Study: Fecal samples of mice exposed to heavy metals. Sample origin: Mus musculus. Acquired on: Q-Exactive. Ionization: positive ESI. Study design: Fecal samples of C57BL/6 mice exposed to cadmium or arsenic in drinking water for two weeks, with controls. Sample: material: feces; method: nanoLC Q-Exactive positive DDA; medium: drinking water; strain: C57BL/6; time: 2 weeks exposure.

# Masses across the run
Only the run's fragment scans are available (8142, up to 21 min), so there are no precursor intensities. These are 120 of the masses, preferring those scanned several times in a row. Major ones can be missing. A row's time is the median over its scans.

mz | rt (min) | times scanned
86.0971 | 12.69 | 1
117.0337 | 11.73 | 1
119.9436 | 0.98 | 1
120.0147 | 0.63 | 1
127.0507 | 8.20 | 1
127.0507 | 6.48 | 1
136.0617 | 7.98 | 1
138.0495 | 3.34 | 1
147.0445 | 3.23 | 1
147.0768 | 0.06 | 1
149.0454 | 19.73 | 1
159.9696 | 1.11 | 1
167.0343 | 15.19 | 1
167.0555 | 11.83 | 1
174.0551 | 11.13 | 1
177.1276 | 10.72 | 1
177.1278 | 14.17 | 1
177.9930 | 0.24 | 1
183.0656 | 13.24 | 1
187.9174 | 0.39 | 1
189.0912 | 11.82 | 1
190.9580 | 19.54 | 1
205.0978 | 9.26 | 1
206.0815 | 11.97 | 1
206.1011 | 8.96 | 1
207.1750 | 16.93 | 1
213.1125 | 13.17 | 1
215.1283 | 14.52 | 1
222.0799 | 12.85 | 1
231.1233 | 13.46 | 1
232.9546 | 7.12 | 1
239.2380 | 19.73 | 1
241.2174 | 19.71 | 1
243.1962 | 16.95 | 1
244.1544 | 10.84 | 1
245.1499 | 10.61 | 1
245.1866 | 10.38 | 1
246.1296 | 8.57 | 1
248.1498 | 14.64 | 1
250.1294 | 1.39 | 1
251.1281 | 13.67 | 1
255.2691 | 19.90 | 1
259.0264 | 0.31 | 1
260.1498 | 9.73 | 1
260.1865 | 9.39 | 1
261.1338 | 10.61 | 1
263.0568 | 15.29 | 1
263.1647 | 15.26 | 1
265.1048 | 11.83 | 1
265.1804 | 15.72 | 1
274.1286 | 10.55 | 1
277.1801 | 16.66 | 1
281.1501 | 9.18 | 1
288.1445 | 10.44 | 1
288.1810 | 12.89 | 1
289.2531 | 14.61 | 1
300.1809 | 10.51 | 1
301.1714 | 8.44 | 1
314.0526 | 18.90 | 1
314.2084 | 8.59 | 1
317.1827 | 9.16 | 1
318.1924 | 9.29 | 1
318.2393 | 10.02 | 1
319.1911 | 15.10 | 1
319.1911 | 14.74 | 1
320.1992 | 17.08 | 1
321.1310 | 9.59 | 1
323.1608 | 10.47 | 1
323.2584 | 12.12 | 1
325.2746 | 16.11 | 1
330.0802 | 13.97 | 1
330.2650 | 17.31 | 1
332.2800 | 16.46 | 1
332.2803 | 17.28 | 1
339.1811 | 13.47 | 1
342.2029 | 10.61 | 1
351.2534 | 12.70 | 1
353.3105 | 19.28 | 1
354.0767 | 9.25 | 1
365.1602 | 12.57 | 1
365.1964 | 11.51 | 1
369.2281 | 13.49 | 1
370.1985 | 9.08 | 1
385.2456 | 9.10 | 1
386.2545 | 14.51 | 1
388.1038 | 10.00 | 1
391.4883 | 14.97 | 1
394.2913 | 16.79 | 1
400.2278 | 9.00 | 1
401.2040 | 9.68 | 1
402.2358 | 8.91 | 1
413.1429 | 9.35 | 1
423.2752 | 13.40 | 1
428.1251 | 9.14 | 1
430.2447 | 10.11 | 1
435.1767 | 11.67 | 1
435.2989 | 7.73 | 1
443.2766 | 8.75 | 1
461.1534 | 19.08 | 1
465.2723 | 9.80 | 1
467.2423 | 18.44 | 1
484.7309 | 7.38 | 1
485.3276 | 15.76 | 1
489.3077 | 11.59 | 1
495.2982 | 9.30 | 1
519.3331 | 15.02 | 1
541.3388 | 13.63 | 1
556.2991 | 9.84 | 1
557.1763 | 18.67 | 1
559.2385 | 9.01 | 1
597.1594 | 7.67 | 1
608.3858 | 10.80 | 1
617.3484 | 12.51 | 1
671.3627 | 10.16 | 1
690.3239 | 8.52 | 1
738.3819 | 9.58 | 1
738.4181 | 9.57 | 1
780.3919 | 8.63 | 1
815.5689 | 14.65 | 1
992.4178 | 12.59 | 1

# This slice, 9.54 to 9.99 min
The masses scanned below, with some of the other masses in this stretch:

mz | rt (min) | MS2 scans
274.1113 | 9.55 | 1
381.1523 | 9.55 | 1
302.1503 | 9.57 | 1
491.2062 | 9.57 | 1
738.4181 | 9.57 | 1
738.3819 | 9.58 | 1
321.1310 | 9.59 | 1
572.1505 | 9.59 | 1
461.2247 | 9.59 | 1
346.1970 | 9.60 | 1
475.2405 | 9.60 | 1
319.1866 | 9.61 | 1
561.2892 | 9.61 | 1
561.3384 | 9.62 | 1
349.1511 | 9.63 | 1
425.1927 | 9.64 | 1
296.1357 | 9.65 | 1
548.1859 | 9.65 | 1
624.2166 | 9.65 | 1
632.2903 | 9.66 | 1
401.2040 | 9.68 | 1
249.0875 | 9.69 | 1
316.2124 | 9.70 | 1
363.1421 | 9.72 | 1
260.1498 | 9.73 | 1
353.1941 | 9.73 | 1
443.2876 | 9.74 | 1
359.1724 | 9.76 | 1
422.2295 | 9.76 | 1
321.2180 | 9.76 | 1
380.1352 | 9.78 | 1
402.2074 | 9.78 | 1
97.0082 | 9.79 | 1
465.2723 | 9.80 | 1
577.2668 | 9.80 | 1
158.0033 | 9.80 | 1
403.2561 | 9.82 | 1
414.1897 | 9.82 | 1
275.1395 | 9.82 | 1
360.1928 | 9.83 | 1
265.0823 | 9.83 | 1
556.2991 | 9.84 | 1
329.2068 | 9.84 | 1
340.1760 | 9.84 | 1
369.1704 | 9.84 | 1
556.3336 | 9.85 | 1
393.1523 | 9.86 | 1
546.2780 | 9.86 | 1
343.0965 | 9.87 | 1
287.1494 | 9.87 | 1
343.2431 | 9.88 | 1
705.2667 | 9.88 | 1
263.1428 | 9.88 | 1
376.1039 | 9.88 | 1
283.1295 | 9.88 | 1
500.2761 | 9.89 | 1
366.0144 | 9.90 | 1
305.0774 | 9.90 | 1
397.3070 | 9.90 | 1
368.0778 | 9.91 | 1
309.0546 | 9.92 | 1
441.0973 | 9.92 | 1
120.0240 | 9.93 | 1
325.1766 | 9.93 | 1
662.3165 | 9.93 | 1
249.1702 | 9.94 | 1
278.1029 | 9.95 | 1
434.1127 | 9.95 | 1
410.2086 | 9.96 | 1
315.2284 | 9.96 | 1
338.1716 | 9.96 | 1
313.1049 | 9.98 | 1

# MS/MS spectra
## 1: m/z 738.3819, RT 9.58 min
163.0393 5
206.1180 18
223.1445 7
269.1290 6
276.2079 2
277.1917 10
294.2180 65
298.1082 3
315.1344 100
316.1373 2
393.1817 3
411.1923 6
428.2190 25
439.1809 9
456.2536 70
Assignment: Formula candidates: C36H56N3O13+, score 0.09.

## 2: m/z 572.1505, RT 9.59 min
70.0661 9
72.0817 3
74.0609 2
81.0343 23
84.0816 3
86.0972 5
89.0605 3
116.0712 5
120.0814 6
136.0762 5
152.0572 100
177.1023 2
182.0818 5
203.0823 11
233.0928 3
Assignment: [M+H]+ of C20H26N7O11P; a weak lead is Cc1cn(C2CC(O)C(COP(=O)(O)OC3CC(n4cnc5c(=O)[nH]c(N)nc54)OC3CO)O2)c(=O)[nH]c1=O or something close to it. Confidence 0.51.
Ranked candidates for C20H26N7O11P [M+H]+:
  Cc1cn(C2CC(O)C(COP(=O)(O)OC3CC(n4cnc5c(=O)[nH]c(N)nc54)OC3CO)O2)c(=O)[nH]c1=O (0.14)
  Cc1cn(C2CC(OP(=O)(O)OCC3OC(n4cnc5c(=O)[nH]c(N)nc54)CC3O)C(CO)O2)c(=O)[nH]c1=O (0.13)
  something else (0.73)
Assigned peaks:
  70.0661 C4H8N+
  81.0343 C5H5O+
  86.0972 C5H12N+
  116.0712 C5H10NO2+
  120.0814 C8H10N+

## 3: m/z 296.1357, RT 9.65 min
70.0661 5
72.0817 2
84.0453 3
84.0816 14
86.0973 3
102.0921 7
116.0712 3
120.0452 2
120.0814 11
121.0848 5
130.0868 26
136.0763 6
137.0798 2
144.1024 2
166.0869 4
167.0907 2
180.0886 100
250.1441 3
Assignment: Ion formula probably C12H18N5O4+. Confidence 0.59.
Assigned peaks:
  70.0661 C4H8N+
  84.0816 C5H10N+
  102.0921 C5H12NO+
  120.0814 C8H10N+
  130.0868 C6H12NO2+
  136.0763 C8H10NO+
  180.0886 C7H10N5O+

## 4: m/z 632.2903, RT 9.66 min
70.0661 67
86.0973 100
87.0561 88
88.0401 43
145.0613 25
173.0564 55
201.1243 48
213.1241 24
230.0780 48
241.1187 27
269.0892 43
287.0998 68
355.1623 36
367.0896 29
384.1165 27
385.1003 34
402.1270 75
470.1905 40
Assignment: By mass alone: 173.0564 C6H9N2O4+, 145.0613 C5H9N2O3+, 88.0401 C3H6NO2+, 87.0561 C3H7N2O+, 86.0973 C5H12N+, 70.0661 C4H8N+. Possible markers: 70.0661 (proline immonium).

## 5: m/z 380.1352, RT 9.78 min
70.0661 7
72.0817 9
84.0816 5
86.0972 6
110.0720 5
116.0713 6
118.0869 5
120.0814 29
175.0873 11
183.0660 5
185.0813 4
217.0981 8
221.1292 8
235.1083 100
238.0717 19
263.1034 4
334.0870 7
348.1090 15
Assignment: Ion formula probably C18H22NO8+. Another ion of the same compound would help confirm this. Much of the strong signal is not assigned to this ion.

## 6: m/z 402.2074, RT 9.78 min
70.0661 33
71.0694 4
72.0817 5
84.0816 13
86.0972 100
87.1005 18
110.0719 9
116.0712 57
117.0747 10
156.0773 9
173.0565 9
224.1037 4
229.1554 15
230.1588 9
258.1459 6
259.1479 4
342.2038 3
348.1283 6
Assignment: By mass alone: 173.0565 C6H9N2O4+, 156.0773 C6H10N3O2+, 116.0712 C5H10NO2+, 110.0719 C5H8N3+, 86.0972 C5H12N+, 84.0816 C5H10N+, 70.0661 C4H8N+. Possible markers: 86.0972 (leucine or isoleucine immonium), 70.0661 (proline immonium). Formula candidates: C18H32N3O5S+, score 0.33.

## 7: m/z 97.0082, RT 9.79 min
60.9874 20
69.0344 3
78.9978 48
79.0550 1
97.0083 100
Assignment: Neutral losses: H2O to 78.9978, 2 H2O to 60.9874.

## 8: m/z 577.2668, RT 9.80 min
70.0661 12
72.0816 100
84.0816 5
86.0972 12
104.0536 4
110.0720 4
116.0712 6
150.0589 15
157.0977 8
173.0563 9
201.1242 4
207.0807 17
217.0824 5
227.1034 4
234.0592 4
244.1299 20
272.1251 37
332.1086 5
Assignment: C23H41N6O9S+; most likely C23H40N6O9S as [M+H]+. No structure assigned. Confidence 0.84.
Assigned peaks:
  70.0661 C4H8N+
  72.0816 C4H10N+
  84.0816 C5H10N+
  86.0972 C5H12N+
  104.0536 C4H10NS+
  110.0720 C5H8N3+
  116.0712 C5H10NO2+
  150.0589 C5H12NO2S+
  157.0977 C7H13N2O2+
  173.0563 C6H9N2O4+
  201.1242 C9H17N2O3+
  217.0824 C8H13N2O5+
  227.1034 C10H15N2O4+
  244.1299 C10H18N3O4+
  272.1251 C11H18N3O5+

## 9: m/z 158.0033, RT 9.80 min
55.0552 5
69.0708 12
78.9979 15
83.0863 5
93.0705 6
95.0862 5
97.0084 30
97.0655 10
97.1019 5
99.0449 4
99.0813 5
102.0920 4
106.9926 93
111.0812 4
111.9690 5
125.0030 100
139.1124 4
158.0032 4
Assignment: No confident match or formula.

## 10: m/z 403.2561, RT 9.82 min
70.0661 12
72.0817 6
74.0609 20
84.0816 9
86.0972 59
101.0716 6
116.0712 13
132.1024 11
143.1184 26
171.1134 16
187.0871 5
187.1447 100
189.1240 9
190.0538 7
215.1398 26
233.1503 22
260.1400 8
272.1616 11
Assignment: C18H35N4O6+; most likely C18H34N4O6 as [M+H]+. No structure assigned. Confidence 0.96.
Assigned peaks:
  70.0661 C4H8N+
  72.0817 C4H10N+
  74.0609 C3H8NO+
  84.0816 C5H10N+
  86.0972 C5H12N+
  101.0716 C4H9N2O+
  116.0712 C5H10NO2+
  132.1024 C6H14NO2+
  143.1184 C7H15N2O+
  171.1134 C8H15N2O2+
  187.0871 C11H11N2O+
  187.1447 C9H19N2O2+
  189.1240 C8H17N2O3+
  215.1398 C10H19N2O3+
  233.1503 C10H21N2O4+
  272.1616 C12H22N3O4+

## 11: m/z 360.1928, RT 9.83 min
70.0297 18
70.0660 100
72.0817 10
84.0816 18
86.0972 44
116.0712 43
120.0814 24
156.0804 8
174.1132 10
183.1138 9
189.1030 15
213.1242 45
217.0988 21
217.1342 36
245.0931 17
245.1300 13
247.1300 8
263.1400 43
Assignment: C19H26N3O4+; most likely C19H25N3O4 as [M+H]+. No structure assigned. Confidence 0.98.
Ranked candidates for C19H25N3O4 [M+H]+:
  Phe-Pro-Pro, NC(Cc1ccccc1)C(=O)N1CCCC1C(=O)N1CCCC1C(=O)O (0.14)
  Pro-Phe-Pro, O=C(NC(Cc1ccccc1)C(=O)N1CCCC1C(=O)O)C1CCCN1 (0.08)
  something else (0.78)
Assigned peaks:
  70.0297 C3H4NO+
  70.0660 C4H8N+
  72.0817 C4H10N+
  84.0816 C5H10N+
  86.0972 C5H12N+
  116.0712 C5H10NO2+
  120.0814 C8H10N+
  174.1132 C8H16NO3+
  183.1138 C9H15N2O2+
  189.1030 C11H13N2O+
  213.1242 C10H17N2O3+
  217.0988 C12H13N2O2+
  217.1342 C13H17N2O+
  245.0931 C13H13N2O3+
  245.1300 C14H17N2O2+
  263.1400 C14H19N2O3+

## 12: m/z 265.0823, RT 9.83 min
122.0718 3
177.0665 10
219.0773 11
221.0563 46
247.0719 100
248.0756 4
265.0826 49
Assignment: C12H13N2O5+; most likely C12H12N2O5 as [M+H]+. No structure assigned. Confidence 0.87.
Ranked candidates for C12H12N2O5 [M+H]+:
  temodox, Cc1c(C(=O)OCCO)[n+]([O-])c2ccccc2[n+]1[O-] (0.34)
  something else (0.66)
Assigned peaks:
  177.0665 C9H9N2O2+
  219.0773 C11H11N2O3+
  221.0563 C10H9N2O4+
  247.0719 C12H11N2O4+
  265.0826 C12H13N2O5+ (precursor)

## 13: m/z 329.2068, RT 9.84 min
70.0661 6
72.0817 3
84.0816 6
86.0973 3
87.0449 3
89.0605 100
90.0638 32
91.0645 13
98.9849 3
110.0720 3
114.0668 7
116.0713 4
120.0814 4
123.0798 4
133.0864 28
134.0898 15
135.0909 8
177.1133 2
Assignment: By mass alone: 114.0668 C4H8N3O+, 89.0605 C4H9O2+, 84.0816 C5H10N+, 70.0661 C4H8N+. Possible markers: 89.0605 (polyethylene glycol unit).

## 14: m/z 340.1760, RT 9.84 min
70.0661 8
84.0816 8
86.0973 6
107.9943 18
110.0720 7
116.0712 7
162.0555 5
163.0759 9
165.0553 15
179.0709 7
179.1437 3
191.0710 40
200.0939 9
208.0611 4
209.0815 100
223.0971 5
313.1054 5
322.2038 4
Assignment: C17H26NO6+; most likely C17H25NO6 as [M+H]+. No structure assigned. Confidence 0.88.
Assigned peaks:
  70.0661 C4H8N+
  84.0816 C5H10N+
  86.0973 C5H12N+
  107.9943 CH2NO5+
  116.0712 C5H10NO2+
  162.0555 C9H8NO2+
  163.0759 C10H11O2+
  165.0553 C9H9O3+
  179.0709 C10H11O3+
  191.0710 C11H11O3+
  208.0611 C10H10NO4+
  209.0815 C11H13O4+
  223.0971 C12H15O4+

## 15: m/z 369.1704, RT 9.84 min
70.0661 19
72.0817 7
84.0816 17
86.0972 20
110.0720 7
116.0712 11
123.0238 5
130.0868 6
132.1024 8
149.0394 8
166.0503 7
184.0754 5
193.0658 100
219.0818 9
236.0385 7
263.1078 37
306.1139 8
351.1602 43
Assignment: Neutral losses: H2O to 351.1602. By mass alone: 116.0712 C5H10NO2+, 110.0720 C5H8N3+, 86.0972 C5H12N+, 84.0816 C5H10N+, 72.0817 C4H10N+, 70.0661 C4H8N+. Possible markers: 84.0816 (lysine or pipecolate immonium), 70.0661 (proline immonium). Formula candidates: C14H29N2O7S+, score 0.21.

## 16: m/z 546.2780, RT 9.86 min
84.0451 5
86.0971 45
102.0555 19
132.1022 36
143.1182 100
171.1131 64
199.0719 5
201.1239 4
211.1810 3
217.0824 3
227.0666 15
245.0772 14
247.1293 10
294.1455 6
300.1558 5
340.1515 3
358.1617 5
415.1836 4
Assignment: C23H40N5O10+; most likely C23H39N5O10 as [M+H]+. No structure assigned. Confidence 1.00.
Assigned peaks:
  84.0451 C4H6NO+
  86.0971 C5H12N+
  102.0555 C4H8NO2+
  132.1022 C6H14NO2+
  143.1182 C7H15N2O+
  171.1131 C8H15N2O2+
  199.0719 C8H11N2O4+
  227.0666 C9H11N2O5+
  245.0772 C9H13N2O6+
  247.1293 C10H19N2O5+
  294.1455 C14H20N3O4+
  300.1558 C13H22N3O5+
  358.1617 C15H24N3O7+

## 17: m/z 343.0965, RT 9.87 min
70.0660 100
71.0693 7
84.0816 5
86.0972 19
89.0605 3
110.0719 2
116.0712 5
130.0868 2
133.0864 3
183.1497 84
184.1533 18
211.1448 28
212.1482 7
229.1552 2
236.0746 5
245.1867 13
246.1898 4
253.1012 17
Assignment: By mass alone: 86.0972 C5H12N+, 70.0660 C4H8N+. Possible markers: 86.0972 (leucine or isoleucine immonium), 70.0660 (proline immonium). Formula candidates: C14H19N2O6S+, score 0.46.

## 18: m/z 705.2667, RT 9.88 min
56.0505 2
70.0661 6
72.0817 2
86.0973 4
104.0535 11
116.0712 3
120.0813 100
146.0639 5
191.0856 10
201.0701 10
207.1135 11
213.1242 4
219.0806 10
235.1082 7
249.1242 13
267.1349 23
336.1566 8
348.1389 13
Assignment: By mass alone: 120.0813 C8H10N+, 70.0661 C4H8N+. Possible markers: 120.0813 (phenylalanine immonium).

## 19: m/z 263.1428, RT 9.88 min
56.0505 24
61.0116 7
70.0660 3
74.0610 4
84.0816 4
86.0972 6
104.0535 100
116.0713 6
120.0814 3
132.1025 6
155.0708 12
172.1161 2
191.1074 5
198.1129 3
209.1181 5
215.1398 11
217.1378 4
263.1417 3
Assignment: Neutral formula C11H22N2O3S ([M+H]+); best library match Met-Leu, SMILES CSCCC(N)C(=O)NC(CC(C)C)C(=O)O. Stereochemistry is not determined.
Assigned peaks:
  56.0505 C3H6N+
  61.0116 C2H5S+
  70.0660 C4H8N+
  74.0610 C3H8NO+
  86.0972 C5H12N+
  104.0535 C4H10NS+
  116.0713 C5H10NO2+
  120.0814 C8H10N+
  132.1025 C6H14NO2+
  172.1161 C9H18NS+
  198.1129 C10H16NO3+
  215.1398 C10H19N2O3+
  217.1378 C10H21N2OS+
  263.1417 C11H23N2O3S+ (precursor)

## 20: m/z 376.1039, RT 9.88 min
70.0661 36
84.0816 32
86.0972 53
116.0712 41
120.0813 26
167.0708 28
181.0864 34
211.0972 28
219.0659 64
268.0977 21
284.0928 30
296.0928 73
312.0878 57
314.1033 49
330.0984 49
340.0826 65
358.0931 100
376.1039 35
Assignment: The ion is C18H18NO8+. Confidence 0.99.
Assigned peaks:
  70.0661 C4H8N+
  84.0816 C5H10N+
  116.0712 C5H10NO2+
  120.0813 C8H10N+
  167.0708 C9H11O3+
  181.0864 C10H13O3+
  219.0659 C12H11O4+
  268.0977 C16H14NO3+
  284.0928 C16H14NO4+
  296.0928 C17H14NO4+
  312.0878 C17H14NO5+
  314.1033 C17H16NO5+
  330.0984 C17H16NO6+
  340.0826 C18H14NO6+
  358.0931 C18H16NO7+
  376.1039 C18H18NO8+ (precursor)

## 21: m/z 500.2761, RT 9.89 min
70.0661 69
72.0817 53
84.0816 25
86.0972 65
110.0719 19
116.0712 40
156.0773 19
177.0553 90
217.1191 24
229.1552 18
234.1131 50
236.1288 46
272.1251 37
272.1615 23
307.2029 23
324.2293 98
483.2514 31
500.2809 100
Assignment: C27H38N3O6+; most likely C27H37N3O6 as [M+H]+. No structure assigned. Confidence 0.97.
Assigned peaks:
  70.0661 C4H8N+
  72.0817 C4H10N+
  84.0816 C5H10N+
  86.0972 C5H12N+
  110.0719 C5H8N3+
  116.0712 C5H10NO2+
  156.0773 C6H10N3O2+
  177.0553 C10H9O3+
  217.1191 C9H17N2O4+
  229.1552 C11H21N2O3+
  234.1131 C13H16NO3+
  236.1288 C13H18NO3+
  272.1251 C11H18N3O5+
  272.1615 C12H22N3O4+
  307.2029 C17H27N2O3+
  324.2293 C17H30N3O3+
  483.2514 C27H35N2O6+
  500.2809 C27H38N3O6+ (precursor)

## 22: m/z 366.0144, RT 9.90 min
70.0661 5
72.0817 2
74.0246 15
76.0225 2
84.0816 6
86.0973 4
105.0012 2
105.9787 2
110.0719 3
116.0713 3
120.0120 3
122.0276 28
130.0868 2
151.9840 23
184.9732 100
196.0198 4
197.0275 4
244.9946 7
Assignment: Formula only (level 4): ion C15H13ClN3O2S2+; adduct uncertain.
Assigned peaks:
  70.0661 C4H8N+
  74.0246 C2H4NO2+
  122.0276 C3H8NO2S+
  151.9840 C3H6NO2S2+
  184.9732 C7H5O2S2+
  244.9946 C12H6ClN2S+

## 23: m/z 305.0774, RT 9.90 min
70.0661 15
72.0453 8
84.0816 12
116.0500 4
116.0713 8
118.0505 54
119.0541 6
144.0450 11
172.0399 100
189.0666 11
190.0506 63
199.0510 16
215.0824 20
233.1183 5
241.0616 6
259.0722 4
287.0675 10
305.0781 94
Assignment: C14H13N2O6+; most likely C14H12N2O6 as [M+H]+. No structure assigned. Confidence 0.96.
Ranked candidates for C14H12N2O6 [M+H]+:
  2-(2-oxo-1,2-dihydroquinoline-4-carboxamido)succinic acid, O=C(O)CC(NC(=O)c1cc(O)nc2ccccc12)C(=O)O (0.17)
  something else (0.83)
Assigned peaks:
  70.0661 C4H8N+
  72.0453 C3H6NO+
  116.0500 C8H6N+
  118.0505 C4H8NO3+
  144.0450 C9H6NO+
  172.0399 C10H6NO2+
  189.0666 C10H9N2O2+
  190.0506 C10H8NO3+
  199.0510 C11H7N2O2+
  215.0824 C12H11N2O2+
  241.0616 C13H9N2O3+
  259.0722 C13H11N2O4+
  287.0675 C14H11N2O5+
  305.0781 C14H13N2O6+ (precursor)

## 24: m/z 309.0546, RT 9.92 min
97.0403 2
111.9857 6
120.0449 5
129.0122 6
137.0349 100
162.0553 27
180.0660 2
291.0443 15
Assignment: Formula only (level 4): ion C13H13N2O5S+; adduct uncertain.
Assigned peaks:
  111.9857 C4H2NOS+
  120.0449 C7H6NO+
  129.0122 C4H5N2OS+
  137.0349 C6H5N2O2+
  162.0553 C9H8NO2+
  291.0443 C13H11N2O4S+

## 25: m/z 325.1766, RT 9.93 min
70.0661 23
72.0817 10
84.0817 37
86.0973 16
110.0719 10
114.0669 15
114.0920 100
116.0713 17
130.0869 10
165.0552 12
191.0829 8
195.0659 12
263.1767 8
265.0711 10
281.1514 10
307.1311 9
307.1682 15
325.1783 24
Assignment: Ion formula probably C16H25N2O5+. Confidence 0.84.
Assigned peaks:
  70.0661 C4H8N+
  72.0817 C4H10N+
  84.0817 C5H10N+
  86.0973 C5H12N+
  114.0920 C6H12NO+
  116.0713 C5H10NO2+
  130.0869 C6H12NO2+
  165.0552 C9H9O3+
  191.0829 C10H11N2O2+
  195.0659 C10H11O4+
  263.1767 C15H23N2O2+
  281.1514 C14H21N2O4+
  307.1682 C16H23N2O4+
  325.1783 C16H25N2O5+ (precursor)

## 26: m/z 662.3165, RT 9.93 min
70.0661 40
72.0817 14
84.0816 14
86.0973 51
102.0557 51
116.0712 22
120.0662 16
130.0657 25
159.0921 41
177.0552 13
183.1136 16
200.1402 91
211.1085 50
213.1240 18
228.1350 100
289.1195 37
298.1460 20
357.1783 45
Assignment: C30H44N7O10+; most likely C30H43N7O10 as [M+H]+. No structure assigned. Confidence 0.98.
Ranked candidates for C30H43N7O10 [M+H]+:
  CC(C)CC(NC(=O)C(N)CC(N)=O)C(=O)NC(CCC(=O)O)C(=O)NC(Cc1c[nH]c2ccccc12)C(=O)NC(C(=O)O)C(C)O (in silico) (0.15)
  something else (0.85)
Assigned peaks:
  70.0661 C4H8N+
  72.0817 C4H10N+
  84.0816 C5H10N+
  86.0973 C5H12N+
  102.0557 C4H8NO2+
  116.0712 C5H10NO2+
  120.0662 C4H10NO3+
  130.0657 C9H8N+
  159.0921 C10H11N2+
  177.0552 C10H9O3+
  183.1136 C9H15N2O2+
  200.1402 C9H18N3O2+
  211.1085 C10H15N2O3+
  213.1240 C10H17N2O3+
  228.1350 C10H18N3O3+
  289.1195 C15H17N2O4+
  298.1460 C18H20NO3+

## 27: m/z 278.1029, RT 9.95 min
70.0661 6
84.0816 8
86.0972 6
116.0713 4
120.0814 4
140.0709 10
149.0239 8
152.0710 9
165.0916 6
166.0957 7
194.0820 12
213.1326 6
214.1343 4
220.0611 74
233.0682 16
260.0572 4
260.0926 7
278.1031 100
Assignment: The ion is C14H16NO5+. Confidence 0.97.
Assigned peaks:
  70.0661 C4H8N+
  84.0816 C5H10N+
  116.0713 C5H10NO2+
  120.0814 C8H10N+
  140.0709 C7H10NO2+
  149.0239 C8H5O3+
  152.0710 C8H10NO2+
  165.0916 C10H13O2+
  194.0820 C10H12NO3+
  220.0611 C11H10NO4+
  260.0926 C14H14NO4+
  278.1031 C14H16NO5+ (precursor)

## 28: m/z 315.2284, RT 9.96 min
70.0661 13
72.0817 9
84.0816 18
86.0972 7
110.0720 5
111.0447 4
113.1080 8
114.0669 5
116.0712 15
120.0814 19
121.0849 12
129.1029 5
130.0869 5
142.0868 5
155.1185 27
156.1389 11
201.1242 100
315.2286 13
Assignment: Ion formula probably C16H31N2O4+. Confidence 0.81.
Assigned peaks:
  70.0661 C4H8N+
  72.0817 C4H10N+
  84.0816 C5H10N+
  86.0972 C5H12N+
  111.0447 C6H7O2+
  113.1080 C6H13N2+
  116.0712 C5H10NO2+
  120.0814 C8H10N+
  129.1029 C6H13N2O+
  130.0869 C6H12NO2+
  142.0868 C7H12NO2+
  155.1185 C8H15N2O+
  156.1389 C9H18NO+
  201.1242 C9H17N2O3+
  315.2286 C16H31N2O4+ (precursor)

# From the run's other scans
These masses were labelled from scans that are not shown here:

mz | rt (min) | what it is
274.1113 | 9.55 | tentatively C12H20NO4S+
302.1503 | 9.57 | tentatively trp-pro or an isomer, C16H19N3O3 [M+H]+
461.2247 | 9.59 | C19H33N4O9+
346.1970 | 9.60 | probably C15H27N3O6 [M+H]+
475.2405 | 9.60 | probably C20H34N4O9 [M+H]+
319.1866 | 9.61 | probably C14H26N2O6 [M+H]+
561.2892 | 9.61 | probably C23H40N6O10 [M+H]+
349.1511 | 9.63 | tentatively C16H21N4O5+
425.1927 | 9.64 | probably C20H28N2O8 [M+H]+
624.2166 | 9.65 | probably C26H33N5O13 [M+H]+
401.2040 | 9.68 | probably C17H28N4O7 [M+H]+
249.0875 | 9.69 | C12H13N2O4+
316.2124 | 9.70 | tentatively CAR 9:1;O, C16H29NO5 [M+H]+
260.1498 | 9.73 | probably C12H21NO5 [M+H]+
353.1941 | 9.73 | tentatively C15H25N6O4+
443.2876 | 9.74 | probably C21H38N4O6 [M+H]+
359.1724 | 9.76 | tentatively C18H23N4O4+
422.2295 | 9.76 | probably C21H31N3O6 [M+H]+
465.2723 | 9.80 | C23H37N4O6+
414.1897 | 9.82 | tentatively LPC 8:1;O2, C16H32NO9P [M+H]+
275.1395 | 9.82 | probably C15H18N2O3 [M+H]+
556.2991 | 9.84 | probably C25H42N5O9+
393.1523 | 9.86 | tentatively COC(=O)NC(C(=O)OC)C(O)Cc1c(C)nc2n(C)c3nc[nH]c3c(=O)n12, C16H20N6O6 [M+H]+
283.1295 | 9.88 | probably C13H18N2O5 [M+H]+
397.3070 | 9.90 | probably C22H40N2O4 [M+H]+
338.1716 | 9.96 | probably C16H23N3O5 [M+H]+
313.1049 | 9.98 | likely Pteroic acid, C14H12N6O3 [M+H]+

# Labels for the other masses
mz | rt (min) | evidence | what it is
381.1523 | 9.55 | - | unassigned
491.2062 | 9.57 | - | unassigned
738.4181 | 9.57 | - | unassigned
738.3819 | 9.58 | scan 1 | unassigned
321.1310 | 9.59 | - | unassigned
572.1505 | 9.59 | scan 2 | tentatively Cc1cn(C2CC(O)C(COP(=O)(O)OC3CC(n4cnc5c(=O)[nH]c(N)nc54)OC3CO)O2)c(=O)[nH]c1=O or an isomer, C20H26N7O11P [M+H]+
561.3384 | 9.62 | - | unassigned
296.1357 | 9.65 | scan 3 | tentatively C12H18N5O4+
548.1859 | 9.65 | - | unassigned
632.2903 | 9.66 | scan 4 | unassigned
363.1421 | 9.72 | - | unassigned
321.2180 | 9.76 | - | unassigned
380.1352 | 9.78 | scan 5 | tentatively C18H22NO8+ (the spectrum may be mixed)
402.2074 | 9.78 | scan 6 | unassigned
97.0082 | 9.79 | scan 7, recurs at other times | unassigned (perhaps background, or a peak's tail)
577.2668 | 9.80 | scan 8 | probably C23H40N6O9S [M+H]+
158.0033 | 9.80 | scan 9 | unassigned
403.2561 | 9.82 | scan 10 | probably C18H34N4O6 [M+H]+
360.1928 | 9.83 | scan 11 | probably C19H25N3O4 [M+H]+
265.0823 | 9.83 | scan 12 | probably C12H12N2O5 [M+H]+
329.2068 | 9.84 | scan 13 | unassigned
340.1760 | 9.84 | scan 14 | probably C17H25NO6 [M+H]+
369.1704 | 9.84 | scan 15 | unassigned
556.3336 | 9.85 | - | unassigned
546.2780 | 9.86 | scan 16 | probably C23H39N5O10 [M+H]+
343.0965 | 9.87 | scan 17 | unassigned
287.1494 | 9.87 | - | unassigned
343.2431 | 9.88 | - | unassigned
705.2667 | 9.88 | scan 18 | unassigned
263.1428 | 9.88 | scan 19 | putatively Met-Leu or an isomer, C11H22N2O3S [M+H]+
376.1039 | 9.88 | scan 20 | C18H18NO8+
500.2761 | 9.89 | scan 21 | probably C27H37N3O6 [M+H]+
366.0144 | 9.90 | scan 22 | C15H13ClN3O2S2+
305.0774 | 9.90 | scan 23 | probably C14H12N2O6 [M+H]+
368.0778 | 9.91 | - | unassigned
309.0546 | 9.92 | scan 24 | C13H13N2O5S+
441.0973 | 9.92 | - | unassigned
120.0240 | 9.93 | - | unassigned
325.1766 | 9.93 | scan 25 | tentatively C16H25N2O5+
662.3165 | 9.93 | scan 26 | probably C30H43N7O10 [M+H]+
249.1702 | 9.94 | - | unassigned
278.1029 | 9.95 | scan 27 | C14H16NO5+
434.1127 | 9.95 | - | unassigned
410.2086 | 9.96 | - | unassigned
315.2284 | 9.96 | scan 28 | tentatively C16H31N2O4+